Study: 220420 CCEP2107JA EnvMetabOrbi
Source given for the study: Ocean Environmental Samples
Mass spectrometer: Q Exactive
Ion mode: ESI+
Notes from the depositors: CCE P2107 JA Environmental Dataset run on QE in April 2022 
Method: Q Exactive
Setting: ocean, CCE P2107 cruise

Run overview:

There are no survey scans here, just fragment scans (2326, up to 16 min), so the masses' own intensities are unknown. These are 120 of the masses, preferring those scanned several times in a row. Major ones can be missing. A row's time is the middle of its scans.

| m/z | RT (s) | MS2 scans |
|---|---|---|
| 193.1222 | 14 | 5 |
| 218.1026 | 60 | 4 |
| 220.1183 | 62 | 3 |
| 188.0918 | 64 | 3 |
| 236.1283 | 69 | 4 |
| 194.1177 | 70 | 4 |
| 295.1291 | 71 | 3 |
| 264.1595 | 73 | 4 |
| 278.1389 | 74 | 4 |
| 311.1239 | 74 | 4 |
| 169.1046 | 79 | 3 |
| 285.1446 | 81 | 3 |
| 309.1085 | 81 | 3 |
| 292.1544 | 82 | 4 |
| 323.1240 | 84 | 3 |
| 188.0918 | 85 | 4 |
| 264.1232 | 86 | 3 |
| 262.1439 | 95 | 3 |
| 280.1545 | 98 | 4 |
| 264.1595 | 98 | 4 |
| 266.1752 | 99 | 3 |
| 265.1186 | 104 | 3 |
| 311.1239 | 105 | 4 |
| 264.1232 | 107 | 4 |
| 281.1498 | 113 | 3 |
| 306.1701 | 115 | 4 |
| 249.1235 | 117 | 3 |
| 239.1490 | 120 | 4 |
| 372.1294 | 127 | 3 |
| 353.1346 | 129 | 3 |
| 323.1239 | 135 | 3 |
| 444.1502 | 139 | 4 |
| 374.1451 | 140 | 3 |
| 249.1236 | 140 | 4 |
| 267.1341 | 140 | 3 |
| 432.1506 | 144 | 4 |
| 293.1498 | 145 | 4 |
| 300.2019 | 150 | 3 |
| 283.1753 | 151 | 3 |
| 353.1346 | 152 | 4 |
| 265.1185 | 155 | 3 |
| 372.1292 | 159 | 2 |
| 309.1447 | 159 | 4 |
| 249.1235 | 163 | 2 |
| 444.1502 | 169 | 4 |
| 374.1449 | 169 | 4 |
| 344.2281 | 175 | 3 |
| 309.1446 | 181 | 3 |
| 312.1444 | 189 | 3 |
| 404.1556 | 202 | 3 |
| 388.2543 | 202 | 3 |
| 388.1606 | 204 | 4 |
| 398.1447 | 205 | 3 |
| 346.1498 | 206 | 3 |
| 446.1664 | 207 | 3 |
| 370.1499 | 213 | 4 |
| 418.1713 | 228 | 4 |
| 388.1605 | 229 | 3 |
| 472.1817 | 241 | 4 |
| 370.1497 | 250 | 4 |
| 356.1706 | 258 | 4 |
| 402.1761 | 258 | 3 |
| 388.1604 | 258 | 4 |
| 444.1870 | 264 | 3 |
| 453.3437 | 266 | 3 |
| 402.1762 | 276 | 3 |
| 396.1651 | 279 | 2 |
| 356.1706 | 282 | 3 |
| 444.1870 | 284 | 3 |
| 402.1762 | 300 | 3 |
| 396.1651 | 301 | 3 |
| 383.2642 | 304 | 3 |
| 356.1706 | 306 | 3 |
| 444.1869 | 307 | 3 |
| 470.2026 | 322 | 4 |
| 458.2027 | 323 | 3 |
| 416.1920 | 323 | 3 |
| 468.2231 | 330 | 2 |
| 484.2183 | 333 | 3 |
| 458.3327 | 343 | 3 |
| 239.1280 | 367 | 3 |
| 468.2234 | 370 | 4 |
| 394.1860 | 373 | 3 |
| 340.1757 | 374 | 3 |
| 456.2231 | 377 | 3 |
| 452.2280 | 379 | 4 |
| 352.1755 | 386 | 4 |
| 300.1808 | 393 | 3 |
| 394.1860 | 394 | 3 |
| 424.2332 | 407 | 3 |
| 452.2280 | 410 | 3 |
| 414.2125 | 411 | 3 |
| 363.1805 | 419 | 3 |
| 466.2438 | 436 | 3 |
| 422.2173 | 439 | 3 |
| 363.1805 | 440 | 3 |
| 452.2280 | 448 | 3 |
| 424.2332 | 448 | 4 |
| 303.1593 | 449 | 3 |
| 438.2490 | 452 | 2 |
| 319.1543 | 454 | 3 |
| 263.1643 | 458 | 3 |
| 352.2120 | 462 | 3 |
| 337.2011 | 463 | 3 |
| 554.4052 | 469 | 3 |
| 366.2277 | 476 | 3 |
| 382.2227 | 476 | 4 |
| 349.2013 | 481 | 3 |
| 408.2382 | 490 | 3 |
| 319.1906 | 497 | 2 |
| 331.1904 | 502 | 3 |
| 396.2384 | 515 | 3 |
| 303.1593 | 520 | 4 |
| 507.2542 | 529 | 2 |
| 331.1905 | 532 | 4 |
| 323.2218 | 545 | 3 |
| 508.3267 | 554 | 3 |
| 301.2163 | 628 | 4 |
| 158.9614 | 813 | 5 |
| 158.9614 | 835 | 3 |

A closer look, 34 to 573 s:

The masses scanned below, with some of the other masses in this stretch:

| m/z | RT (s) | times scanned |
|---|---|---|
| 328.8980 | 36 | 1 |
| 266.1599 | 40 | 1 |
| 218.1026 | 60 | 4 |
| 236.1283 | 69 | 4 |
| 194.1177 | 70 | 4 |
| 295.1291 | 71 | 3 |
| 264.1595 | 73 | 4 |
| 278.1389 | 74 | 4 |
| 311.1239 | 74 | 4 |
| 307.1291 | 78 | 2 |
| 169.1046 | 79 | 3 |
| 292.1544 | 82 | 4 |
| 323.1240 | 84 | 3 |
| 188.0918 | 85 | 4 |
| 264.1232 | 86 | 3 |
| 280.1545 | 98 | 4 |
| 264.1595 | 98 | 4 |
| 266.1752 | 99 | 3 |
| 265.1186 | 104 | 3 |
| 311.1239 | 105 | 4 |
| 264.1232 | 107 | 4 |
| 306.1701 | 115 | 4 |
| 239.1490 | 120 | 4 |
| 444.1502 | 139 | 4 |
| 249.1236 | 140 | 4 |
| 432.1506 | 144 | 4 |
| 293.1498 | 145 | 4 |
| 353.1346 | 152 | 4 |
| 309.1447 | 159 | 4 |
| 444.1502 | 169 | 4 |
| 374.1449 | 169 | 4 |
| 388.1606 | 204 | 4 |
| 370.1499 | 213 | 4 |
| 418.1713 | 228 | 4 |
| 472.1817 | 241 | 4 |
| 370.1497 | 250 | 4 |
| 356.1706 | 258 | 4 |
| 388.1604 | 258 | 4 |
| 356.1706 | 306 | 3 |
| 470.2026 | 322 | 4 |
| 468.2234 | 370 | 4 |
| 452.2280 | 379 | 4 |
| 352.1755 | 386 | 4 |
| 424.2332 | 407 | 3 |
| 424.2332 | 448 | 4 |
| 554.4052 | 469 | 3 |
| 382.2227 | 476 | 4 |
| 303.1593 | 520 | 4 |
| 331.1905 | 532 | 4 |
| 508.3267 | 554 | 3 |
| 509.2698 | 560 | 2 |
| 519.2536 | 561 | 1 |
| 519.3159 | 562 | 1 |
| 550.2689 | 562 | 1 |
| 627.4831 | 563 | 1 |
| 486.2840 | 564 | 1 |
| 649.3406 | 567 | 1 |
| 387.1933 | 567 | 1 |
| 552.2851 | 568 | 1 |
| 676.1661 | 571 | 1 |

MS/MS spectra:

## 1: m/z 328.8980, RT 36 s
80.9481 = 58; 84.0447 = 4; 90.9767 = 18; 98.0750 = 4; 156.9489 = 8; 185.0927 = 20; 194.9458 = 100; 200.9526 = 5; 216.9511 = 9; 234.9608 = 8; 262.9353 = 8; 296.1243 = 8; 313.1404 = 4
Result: Likely inorganic or metal-containing ion.

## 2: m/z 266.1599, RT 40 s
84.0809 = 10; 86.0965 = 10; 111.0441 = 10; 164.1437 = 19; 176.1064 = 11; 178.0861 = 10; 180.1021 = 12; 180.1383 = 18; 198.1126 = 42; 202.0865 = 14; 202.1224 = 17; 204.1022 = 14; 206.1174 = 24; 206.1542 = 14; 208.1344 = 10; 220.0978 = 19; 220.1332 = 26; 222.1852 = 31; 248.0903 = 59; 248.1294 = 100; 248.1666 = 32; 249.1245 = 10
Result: Best ion formula, uncertain: C11H24NO6+. The call may need more than this one scan.

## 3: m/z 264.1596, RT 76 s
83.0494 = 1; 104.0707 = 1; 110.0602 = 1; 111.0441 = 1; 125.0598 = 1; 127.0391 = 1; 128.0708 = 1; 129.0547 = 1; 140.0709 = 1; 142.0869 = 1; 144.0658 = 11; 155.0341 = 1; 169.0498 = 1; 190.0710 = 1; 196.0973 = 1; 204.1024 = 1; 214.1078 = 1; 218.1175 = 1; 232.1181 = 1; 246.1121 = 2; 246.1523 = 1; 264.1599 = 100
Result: Ion formula C15H22NO3+; adduct and structure open.
Peak assignments:
- 83.0494 = C5H7O+ (loss of C10H15NO2)
- 104.0707 = C4H10NO2+ (loss of C11H12O)
- 110.0602 = C6H8NO+ (loss of C9H14O2)
- 111.0441 = C6H7O2+ (loss of C9H15NO)
- 125.0598 = C7H9O2+ (loss of C8H13NO)
- 127.0391 = C6H7O3+ (loss of C9H15N)
- 128.0708 = C6H10NO2+ (loss of C9H12O)
- 129.0547 = C6H9O3+ (loss of C9H13N)
- 140.0709 = C7H10NO2+ (loss of C8H12O)
- 142.0869 = C7H12NO2+ (loss of C8H10O)
- 144.0658 = C6H10NO3+ (loss of C9H12)
- 196.0973 = C10H14NO3+ (loss of C5H8)
- 204.1024 = C12H14NO2+ (loss of C3H8O)
- 218.1175 = C13H16NO2+ (loss of C2H6O)
- 264.1599 = precursor

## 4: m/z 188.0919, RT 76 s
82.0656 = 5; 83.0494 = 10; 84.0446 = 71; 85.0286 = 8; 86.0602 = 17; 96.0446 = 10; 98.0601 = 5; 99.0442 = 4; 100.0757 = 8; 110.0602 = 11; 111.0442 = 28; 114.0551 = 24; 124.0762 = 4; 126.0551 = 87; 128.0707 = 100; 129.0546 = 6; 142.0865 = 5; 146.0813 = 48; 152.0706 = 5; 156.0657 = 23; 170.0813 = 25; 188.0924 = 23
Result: Ion formula C8H14NO4+; adduct and structure open. Likely class: Organooxygen compounds.
Peak assignments:
- 82.0656 = C5H8N+ (loss of C3H6O4)
- 83.0494 = C5H7O+ (loss of C3H7NO3)
- 84.0446 = C4H6NO+ (loss of C4H8O3)
- 85.0286 = C4H5O2+ (loss of C4H9NO2)
- 86.0602 = C4H8NO+ (loss of C4H6O3)
- 96.0446 = C5H6NO+ (loss of C3H8O3)
- 98.0601 = C5H8NO+ (loss of C3H6O3)
- 99.0442 = C5H7O2+ (loss of C3H7NO2)
- 100.0757 = C5H10NO+ (loss of C3H4O3)
- 110.0602 = C6H8NO+ (loss of C2H6O3)
- 111.0442 = C6H7O2+ (loss of C2H7NO2)
- 114.0551 = C5H8NO2+ (loss of C3H6O2)
- 126.0551 = C6H8NO2+ (loss of C2H6O2)
- 128.0707 = C6H10NO2+ (loss of C2H4O2)
- 129.0546 = C6H9O3+ (loss of C2H5NO)
- 142.0865 = C7H12NO2+ (loss of CH2O2)
- 146.0813 = C6H12NO3+ (loss of C2H2O)
- 152.0706 = C8H10NO2+ (loss of 2 H2O)
- 156.0657 = C7H10NO3+ (loss of CH4O)
- 170.0813 = C8H12NO3+ (loss of H2O)
- 188.0924 = precursor

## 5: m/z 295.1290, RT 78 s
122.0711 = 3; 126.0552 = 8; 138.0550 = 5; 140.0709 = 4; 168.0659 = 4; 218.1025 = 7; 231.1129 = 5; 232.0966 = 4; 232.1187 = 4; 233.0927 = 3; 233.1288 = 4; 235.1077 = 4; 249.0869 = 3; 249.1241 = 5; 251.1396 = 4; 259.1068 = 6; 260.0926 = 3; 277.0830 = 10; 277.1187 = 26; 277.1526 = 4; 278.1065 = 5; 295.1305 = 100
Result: Ion formula C14H19N2O5+; adduct and structure open.
Peak assignments:
- 126.0552 = C6H8NO2+ (loss of C8H11NO3)
- 138.0550 = C7H8NO2+ (loss of C7H11NO3)
- 140.0709 = C7H10NO2+ (loss of C7H9NO3)
- 168.0659 = C8H10NO3+ (loss of C6H9NO2)
- 218.1025 = C9H16NO5+ (loss of C5H3N)
- 231.1129 = C13H15N2O2+ (loss of CH2O2 + H2O)
- 232.0966 = C13H14NO3+ (loss of CH5NO2)
- 233.0927 = C12H13N2O3+ (loss of C2H6O2)
- 233.1288 = C13H17N2O2+ (loss of CH2O3)
- 235.1077 = C12H15N2O3+ (loss of C2H4O2)
- 249.0869 = C12H13N2O4+ (loss of C2H6O)
- 249.1241 = C13H17N2O3+ (loss of CH2O2)
- 251.1396 = C13H19N2O3+ (loss of CO2)
- 260.0926 = C14H14NO4+ (loss of H2O + NH3)
- 277.1187 = C14H17N2O4+ (loss of H2O)
- 295.1305 = precursor

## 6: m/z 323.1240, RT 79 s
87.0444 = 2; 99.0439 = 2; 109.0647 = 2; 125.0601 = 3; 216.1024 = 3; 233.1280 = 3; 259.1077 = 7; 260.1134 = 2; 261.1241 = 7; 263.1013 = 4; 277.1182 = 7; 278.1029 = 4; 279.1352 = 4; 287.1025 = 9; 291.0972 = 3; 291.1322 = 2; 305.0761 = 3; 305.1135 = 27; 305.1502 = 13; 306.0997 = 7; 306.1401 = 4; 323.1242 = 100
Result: Ion formula C15H19N2O6+; adduct and structure open.
Peak assignments:
- 87.0444 = C4H7O2+
- 99.0439 = C5H7O2+
- 109.0647 = C7H9O+
- 125.0601 = C7H9O2+ (loss of C8H10N2O4)
- 216.1024 = C13H14NO2+ (loss of C2H5NO4)
- 233.1280 = C13H17N2O2+ (loss of C2H2O4)
- 259.1077 = C14H15N2O3+ (loss of CH2O2 + H2O)
- 261.1241 = C14H17N2O3+ (loss of CH2O3)
- 277.1182 = C14H17N2O4+ (loss of CH2O2)
- 278.1029 = C14H16NO5+ (loss of CH3NO)
- 279.1352 = C14H19N2O4+ (loss of CO2)
- 287.1025 = C15H15N2O4+ (loss of 2 H2O)
- 291.0972 = C14H15N2O5+ (loss of CH4O)
- 305.1135 = C15H17N2O5+ (loss of H2O)
- 323.1242 = precursor

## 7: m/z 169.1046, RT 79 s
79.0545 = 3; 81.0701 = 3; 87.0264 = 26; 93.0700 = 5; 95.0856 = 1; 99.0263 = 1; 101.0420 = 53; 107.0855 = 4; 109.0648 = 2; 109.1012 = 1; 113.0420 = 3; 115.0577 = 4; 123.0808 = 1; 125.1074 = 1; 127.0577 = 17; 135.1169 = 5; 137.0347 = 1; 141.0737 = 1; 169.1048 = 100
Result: Ion formula C10H17S+; adduct and structure open.
Peak assignments:
- 79.0545 = C6H7+ (loss of C4H10S)
- 81.0701 = C6H9+ (loss of C4H8S)
- 87.0264 = C4H7S+ (loss of C6H10)
- 93.0700 = C7H9+ (loss of C3H8S)
- 101.0420 = C5H9S+ (loss of C5H8)
- 107.0855 = C8H11+ (loss of C2H6S)
- 113.0420 = C6H9S+ (loss of C4H8)
- 115.0577 = C6H11S+ (loss of C4H6)
- 127.0577 = C7H11S+ (loss of C3H6)
- 135.1169 = C10H15+ (loss of H2S)
- 169.1048 = precursor

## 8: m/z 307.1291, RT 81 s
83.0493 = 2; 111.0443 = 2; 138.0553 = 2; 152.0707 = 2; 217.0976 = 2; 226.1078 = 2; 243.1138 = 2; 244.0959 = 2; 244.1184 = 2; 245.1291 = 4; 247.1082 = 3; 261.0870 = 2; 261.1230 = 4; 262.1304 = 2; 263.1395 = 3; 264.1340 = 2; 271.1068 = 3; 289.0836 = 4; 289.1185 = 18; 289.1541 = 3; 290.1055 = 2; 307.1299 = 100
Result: Ion formula C15H19N2O5+; adduct and structure open.
Peak assignments:
- 83.0493 = C5H7O+
- 111.0443 = C6H7O2+ (loss of C9H12N2O3)
- 138.0553 = C7H8NO2+ (loss of C8H11NO3)
- 152.0707 = C8H10NO2+ (loss of C7H9NO3)
- 217.0976 = C12H13N2O2+ (loss of C3H6O3)
- 226.1078 = C11H16NO4+ (loss of C4H3NO)
- 243.1138 = C14H15N2O2+ (loss of CH2O2 + H2O)
- 245.1291 = C14H17N2O2+ (loss of CH2O3)
- 247.1082 = C13H15N2O3+ (loss of C2H4O2)
- 261.0870 = C13H13N2O4+ (loss of C2H6O)
- 261.1230 = C14H17N2O3+ (loss of CH2O2)
- 263.1395 = C14H19N2O3+ (loss of CO2)
- 289.1185 = C15H17N2O4+ (loss of H2O)
- 307.1299 = precursor

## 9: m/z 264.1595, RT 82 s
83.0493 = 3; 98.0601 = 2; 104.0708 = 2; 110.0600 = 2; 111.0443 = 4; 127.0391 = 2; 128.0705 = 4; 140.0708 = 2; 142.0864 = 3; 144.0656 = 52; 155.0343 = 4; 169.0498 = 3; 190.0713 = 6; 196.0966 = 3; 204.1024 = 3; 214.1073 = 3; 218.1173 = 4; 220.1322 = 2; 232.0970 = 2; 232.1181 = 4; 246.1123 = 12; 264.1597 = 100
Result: Ion formula C15H22NO3+; adduct and structure open.
Peak assignments:
- 83.0493 = C5H7O+ (loss of C10H15NO2)
- 98.0601 = C5H8NO+ (loss of C10H14O2)
- 104.0708 = C4H10NO2+ (loss of C11H12O)
- 110.0600 = C6H8NO+ (loss of C9H14O2)
- 111.0443 = C6H7O2+ (loss of C9H15NO)
- 127.0391 = C6H7O3+ (loss of C9H15N)
- 128.0705 = C6H10NO2+ (loss of C9H12O)
- 140.0708 = C7H10NO2+ (loss of C8H12O)
- 142.0864 = C7H12NO2+ (loss of C8H10O)
- 144.0656 = C6H10NO3+ (loss of C9H12)
- 196.0966 = C10H14NO3+ (loss of C5H8)
- 204.1024 = C12H14NO2+ (loss of C3H8O)
- 218.1173 = C13H16NO2+ (loss of C2H6O)
- 264.1597 = precursor

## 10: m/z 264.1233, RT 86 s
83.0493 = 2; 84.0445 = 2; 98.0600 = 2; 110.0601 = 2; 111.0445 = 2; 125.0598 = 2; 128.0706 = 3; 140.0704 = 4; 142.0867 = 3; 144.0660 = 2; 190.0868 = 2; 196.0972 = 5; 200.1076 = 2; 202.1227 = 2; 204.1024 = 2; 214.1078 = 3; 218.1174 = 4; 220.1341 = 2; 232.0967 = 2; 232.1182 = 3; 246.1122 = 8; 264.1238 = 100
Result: Ion formula C14H18NO4+; adduct and structure open.
Peak assignments:
- 83.0493 = C5H7O+ (loss of C9H11NO3)
- 84.0445 = C4H6NO+ (loss of C10H12O3)
- 98.0600 = C5H8NO+ (loss of C9H10O3)
- 110.0601 = C6H8NO+ (loss of C8H10O3)
- 111.0445 = C6H7O2+ (loss of C8H11NO2)
- 125.0598 = C7H9O2+ (loss of C7H9NO2)
- 128.0706 = C6H10NO2+ (loss of C8H8O2)
- 140.0704 = C7H10NO2+ (loss of C7H8O2)
- 142.0867 = C7H12NO2+ (loss of C7H6O2)
- 144.0660 = C6H10NO3+ (loss of C8H8O)
- 190.0868 = C11H12NO2+ (loss of C3H6O2)
- 196.0972 = C10H14NO3+ (loss of C4H4O)
- 200.1076 = C13H14NO+ (loss of CH2O2 + H2O)
- 202.1227 = C13H16NO+ (loss of CH2O3)
- 204.1024 = C12H14NO2+ (loss of C2H4O2)
- 214.1078 = C10H16NO4+ (loss of C4H2)
- 218.1174 = C13H16NO2+ (loss of CH2O2)
- 220.1341 = C13H18NO2+ (loss of CO2)
- 232.0967 = C13H14NO3+ (loss of CH4O)
- 246.1122 = C14H16NO3+ (loss of H2O)
- 264.1238 = precursor

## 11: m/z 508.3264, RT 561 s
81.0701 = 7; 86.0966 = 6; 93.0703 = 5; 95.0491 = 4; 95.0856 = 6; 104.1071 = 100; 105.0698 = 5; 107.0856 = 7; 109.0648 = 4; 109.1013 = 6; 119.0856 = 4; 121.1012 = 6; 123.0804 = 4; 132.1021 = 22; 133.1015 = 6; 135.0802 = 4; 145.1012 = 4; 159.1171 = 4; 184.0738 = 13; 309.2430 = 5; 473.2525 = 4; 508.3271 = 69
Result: Best ion formula, uncertain: C28H46NO7+. The call may need more than this one scan.
Peak assignments:
- 81.0701 = C6H9+
- 86.0966 = C5H12N+
- 93.0703 = C7H9+
- 95.0856 = C7H11+
- 104.1071 = C5H14NO+
- 105.0698 = C8H9+
- 107.0856 = C8H11+
- 109.0648 = C7H9O+
- 109.1013 = C8H13+
- 119.0856 = C9H11+
- 121.1012 = C9H13+
- 132.1021 = C6H14NO2+
- 133.1015 = C10H13+
- 135.0802 = C9H11O+
- 145.1012 = C11H13+
- 309.2430 = C19H33O3+ (loss of C9H13NO4)
- 508.3271 = precursor

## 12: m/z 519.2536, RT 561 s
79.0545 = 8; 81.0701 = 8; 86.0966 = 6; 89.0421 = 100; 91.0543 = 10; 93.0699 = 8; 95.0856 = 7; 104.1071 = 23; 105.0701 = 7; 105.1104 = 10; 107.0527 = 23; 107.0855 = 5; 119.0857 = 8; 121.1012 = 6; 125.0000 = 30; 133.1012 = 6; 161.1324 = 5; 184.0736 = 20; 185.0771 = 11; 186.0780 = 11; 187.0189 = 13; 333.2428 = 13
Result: Best ion formula, uncertain: C25H44O7PS+.
Peak assignments:
- 79.0545 = C6H7+
- 81.0701 = C6H9+
- 89.0421 = C4H9S+
- 91.0543 = C7H7+
- 93.0699 = C7H9+
- 95.0856 = C7H11+
- 105.0701 = C8H9+
- 107.0527 = C4H11OS+
- 107.0855 = C8H11+
- 119.0857 = C9H11+
- 121.1012 = C9H13+
- 125.0000 = C2H6O4P+
- 133.1012 = C10H13+
- 161.1324 = C12H17+
- 333.2428 = C21H33O3+ (loss of C4H11O4PS)

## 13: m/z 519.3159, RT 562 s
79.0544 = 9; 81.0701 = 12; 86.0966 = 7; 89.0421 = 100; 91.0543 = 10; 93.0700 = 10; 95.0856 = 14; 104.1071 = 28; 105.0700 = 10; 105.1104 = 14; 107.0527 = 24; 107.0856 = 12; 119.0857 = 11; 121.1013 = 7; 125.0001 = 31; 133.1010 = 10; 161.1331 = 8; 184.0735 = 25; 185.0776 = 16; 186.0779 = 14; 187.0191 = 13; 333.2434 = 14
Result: Low-mass fragments fit 161.1331 C12H17+, 133.1010 C10H13+, 121.1013 C9H13+, 119.0857 C9H11+, 107.0856 C8H11+, 105.0700 C8H9+, 104.1071 C5H14NO+, 95.0856 C7H11+, 93.0700 C7H9+, 91.0543 C7H7+, 86.0966 C5H12N+, 81.0701 C6H9+, 79.0544 C6H7+. Possible markers: 104.1071 (choline). No confident formula. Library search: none.

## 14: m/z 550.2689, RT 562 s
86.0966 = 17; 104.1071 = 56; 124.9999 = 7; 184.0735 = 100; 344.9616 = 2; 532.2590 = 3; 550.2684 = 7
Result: Low-mass fragments fit 104.1071 C5H14NO+, 86.0966 C5H12N+. Possible markers: 104.1071 (choline). No confident formula. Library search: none.

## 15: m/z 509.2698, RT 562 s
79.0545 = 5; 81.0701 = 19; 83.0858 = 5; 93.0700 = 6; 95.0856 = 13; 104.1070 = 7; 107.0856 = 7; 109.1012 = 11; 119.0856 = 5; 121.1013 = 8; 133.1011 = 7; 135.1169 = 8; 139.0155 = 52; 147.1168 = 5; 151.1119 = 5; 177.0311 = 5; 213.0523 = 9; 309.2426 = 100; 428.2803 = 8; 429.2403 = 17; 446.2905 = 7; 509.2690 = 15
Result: Low-mass fragments fit 147.1168 C11H15+, 135.1169 C10H15+, 133.1011 C10H13+, 121.1013 C9H13+, 119.0856 C9H11+, 109.1012 C8H13+, 107.0856 C8H11+, 104.1070 C5H14NO+, 95.0856 C7H11+, 93.0700 C7H9+, 81.0701 C6H9+. No confident formula. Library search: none.

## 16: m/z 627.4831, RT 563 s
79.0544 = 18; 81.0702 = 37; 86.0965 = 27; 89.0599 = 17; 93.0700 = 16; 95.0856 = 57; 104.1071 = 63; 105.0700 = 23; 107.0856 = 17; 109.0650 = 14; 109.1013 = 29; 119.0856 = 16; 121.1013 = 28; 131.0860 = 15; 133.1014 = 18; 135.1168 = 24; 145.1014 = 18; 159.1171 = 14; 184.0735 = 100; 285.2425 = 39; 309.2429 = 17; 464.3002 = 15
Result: Low-mass fragments fit 159.1171 C12H15+, 145.1014 C11H13+, 135.1168 C10H15+, 133.1014 C10H13+, 131.0860 C10H11+, 121.1013 C9H13+, 119.0856 C9H11+, 109.1013 C8H13+, 109.0650 C7H9O+, 107.0856 C8H11+, 105.0700 C8H9+, 104.1071 C5H14NO+, 95.0856 C7H11+, 93.0700 C7H9+, 89.0599 C4H9O2+, 86.0965 C5H12N+, 81.0702 C6H9+, 79.0544 C6H7+. Possible markers: 104.1071 (choline), 89.0599 (polyethylene glycol unit). No confident formula. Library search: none.

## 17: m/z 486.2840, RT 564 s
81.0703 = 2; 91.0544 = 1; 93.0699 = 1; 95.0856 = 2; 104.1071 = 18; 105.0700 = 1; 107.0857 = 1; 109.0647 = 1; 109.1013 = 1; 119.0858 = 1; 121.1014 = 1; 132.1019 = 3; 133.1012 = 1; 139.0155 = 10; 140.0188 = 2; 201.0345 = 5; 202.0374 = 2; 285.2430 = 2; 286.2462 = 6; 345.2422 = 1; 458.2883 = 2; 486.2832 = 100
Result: Likely formula C26H41NO6 ([M+Na]+, ion C26H41NNaO6+). Another ion of the same compound would help confirm this.
Peak assignments:
- 81.0703 = C6H9+
- 91.0544 = C7H7+
- 93.0699 = C7H9+
- 95.0856 = C7H11+
- 104.1071 = C5H14NO+
- 105.0700 = C8H9+
- 107.0857 = C8H11+
- 109.0647 = C7H9O+
- 109.1013 = C8H13+
- 119.0858 = C9H11+
- 121.1014 = C9H13+
- 132.1019 = C6H14NO2+
- 133.1012 = C10H13+
- 285.2430 = C17H33O3+
- 345.2422 = C22H33O3+ (loss of C4H8NNaO3)
- 458.2883 = C25H41NNaO5+ (loss of CO)
- 486.2832 = precursor

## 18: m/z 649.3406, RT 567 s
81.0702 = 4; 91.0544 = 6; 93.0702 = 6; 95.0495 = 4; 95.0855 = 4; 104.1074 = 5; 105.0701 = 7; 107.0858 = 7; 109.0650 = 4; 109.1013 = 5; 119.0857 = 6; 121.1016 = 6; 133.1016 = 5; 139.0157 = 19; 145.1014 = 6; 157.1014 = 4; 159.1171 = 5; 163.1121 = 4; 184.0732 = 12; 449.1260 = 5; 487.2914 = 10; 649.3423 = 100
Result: Low-mass fragments fit 163.1121 C11H15O+, 159.1171 C12H15+, 157.1014 C12H13+, 145.1014 C11H13+, 133.1016 C10H13+, 121.1016 C9H13+, 119.0857 C9H11+, 109.1013 C8H13+, 109.0650 C7H9O+, 107.0858 C8H11+, 105.0701 C8H9+, 104.1074 C5H14NO+, 95.0855 C7H11+, 95.0495 C6H7O+, 93.0702 C7H9+, 91.0544 C7H7+, 81.0702 C6H9+. Possible markers: 104.1074 (choline), 91.0544 (benzyl or tropylium). No confident formula. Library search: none.

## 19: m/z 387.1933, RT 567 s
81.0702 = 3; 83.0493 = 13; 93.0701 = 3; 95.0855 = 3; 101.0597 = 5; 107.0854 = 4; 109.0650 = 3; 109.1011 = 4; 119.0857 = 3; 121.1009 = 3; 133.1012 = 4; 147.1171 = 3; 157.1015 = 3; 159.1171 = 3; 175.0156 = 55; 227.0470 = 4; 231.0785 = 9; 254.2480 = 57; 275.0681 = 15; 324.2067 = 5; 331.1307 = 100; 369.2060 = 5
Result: Likely formula C21H26N2O5 ([M+H]+, ion C21H27N2O5+).

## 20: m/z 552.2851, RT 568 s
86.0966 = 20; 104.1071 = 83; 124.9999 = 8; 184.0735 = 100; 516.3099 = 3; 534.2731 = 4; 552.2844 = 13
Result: Low-mass fragments fit 104.1071 C5H14NO+, 86.0966 C5H12N+. Possible markers: 104.1071 (choline). No confident formula. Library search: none.

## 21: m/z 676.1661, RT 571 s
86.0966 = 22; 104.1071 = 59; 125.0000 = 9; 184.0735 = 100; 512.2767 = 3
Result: Low-mass fragments fit 104.1071 C5H14NO+, 86.0966 C5H12N+. Possible markers: 104.1071 (choline). No confident formula. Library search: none.

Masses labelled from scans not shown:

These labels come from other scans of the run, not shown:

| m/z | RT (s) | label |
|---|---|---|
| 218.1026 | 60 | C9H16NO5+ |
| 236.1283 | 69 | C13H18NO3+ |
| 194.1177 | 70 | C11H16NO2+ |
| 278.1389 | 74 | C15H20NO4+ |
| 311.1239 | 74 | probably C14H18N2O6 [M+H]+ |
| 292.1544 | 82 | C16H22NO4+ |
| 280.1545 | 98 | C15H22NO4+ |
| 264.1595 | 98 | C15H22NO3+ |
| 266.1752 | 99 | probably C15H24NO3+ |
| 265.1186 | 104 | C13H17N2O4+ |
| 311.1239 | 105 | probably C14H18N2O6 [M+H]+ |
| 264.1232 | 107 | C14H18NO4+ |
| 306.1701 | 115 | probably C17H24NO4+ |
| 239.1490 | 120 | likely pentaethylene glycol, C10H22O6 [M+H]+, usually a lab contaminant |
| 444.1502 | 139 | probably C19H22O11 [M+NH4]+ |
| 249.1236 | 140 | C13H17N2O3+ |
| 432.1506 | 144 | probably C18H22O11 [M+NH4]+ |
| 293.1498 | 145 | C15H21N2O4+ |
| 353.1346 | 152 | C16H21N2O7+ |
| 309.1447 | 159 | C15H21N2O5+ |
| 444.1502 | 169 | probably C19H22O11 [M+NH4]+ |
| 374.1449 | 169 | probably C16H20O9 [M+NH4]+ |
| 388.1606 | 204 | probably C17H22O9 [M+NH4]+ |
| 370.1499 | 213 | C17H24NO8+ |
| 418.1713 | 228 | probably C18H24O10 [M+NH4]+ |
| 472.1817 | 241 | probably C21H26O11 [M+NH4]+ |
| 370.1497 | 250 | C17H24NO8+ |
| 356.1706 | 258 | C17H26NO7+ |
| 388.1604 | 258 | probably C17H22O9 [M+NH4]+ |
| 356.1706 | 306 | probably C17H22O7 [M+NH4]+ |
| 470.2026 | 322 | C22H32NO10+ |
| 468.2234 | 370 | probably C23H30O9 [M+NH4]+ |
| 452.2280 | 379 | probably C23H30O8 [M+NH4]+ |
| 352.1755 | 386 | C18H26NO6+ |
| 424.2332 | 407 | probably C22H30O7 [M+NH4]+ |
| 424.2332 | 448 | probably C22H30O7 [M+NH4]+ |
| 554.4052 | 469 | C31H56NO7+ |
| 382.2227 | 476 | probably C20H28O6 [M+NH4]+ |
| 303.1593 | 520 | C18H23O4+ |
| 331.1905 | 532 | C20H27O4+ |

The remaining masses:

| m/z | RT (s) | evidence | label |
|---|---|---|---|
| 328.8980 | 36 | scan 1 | probably an inorganic or metal-containing ion |
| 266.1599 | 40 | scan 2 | tentatively C11H24NO6+ |
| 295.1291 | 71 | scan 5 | C14H19N2O5+ |
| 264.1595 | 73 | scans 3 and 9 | C15H22NO3+ |
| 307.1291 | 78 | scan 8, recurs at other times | C15H19N2O5+ (perhaps background, or a peak's tail) |
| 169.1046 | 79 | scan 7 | C10H17S+ |
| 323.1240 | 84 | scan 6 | C15H19N2O6+ |
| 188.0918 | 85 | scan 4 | C8H14NO4+ |
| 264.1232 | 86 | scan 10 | C14H18NO4+ |
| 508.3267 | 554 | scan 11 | tentatively C28H46NO7+ |
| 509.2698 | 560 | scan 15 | unlabelled |
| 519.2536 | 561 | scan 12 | tentatively C25H44O7PS+ |
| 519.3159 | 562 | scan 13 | unlabelled |
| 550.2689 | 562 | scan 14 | unlabelled |
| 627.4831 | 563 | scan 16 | unlabelled |
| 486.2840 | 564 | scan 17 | probably C26H41NO6 [M+Na]+ |
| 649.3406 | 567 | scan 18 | unlabelled |
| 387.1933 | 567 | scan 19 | probably C21H26N2O5 [M+H]+ |
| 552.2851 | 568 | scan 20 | unlabelled |
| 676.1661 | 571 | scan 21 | unlabelled |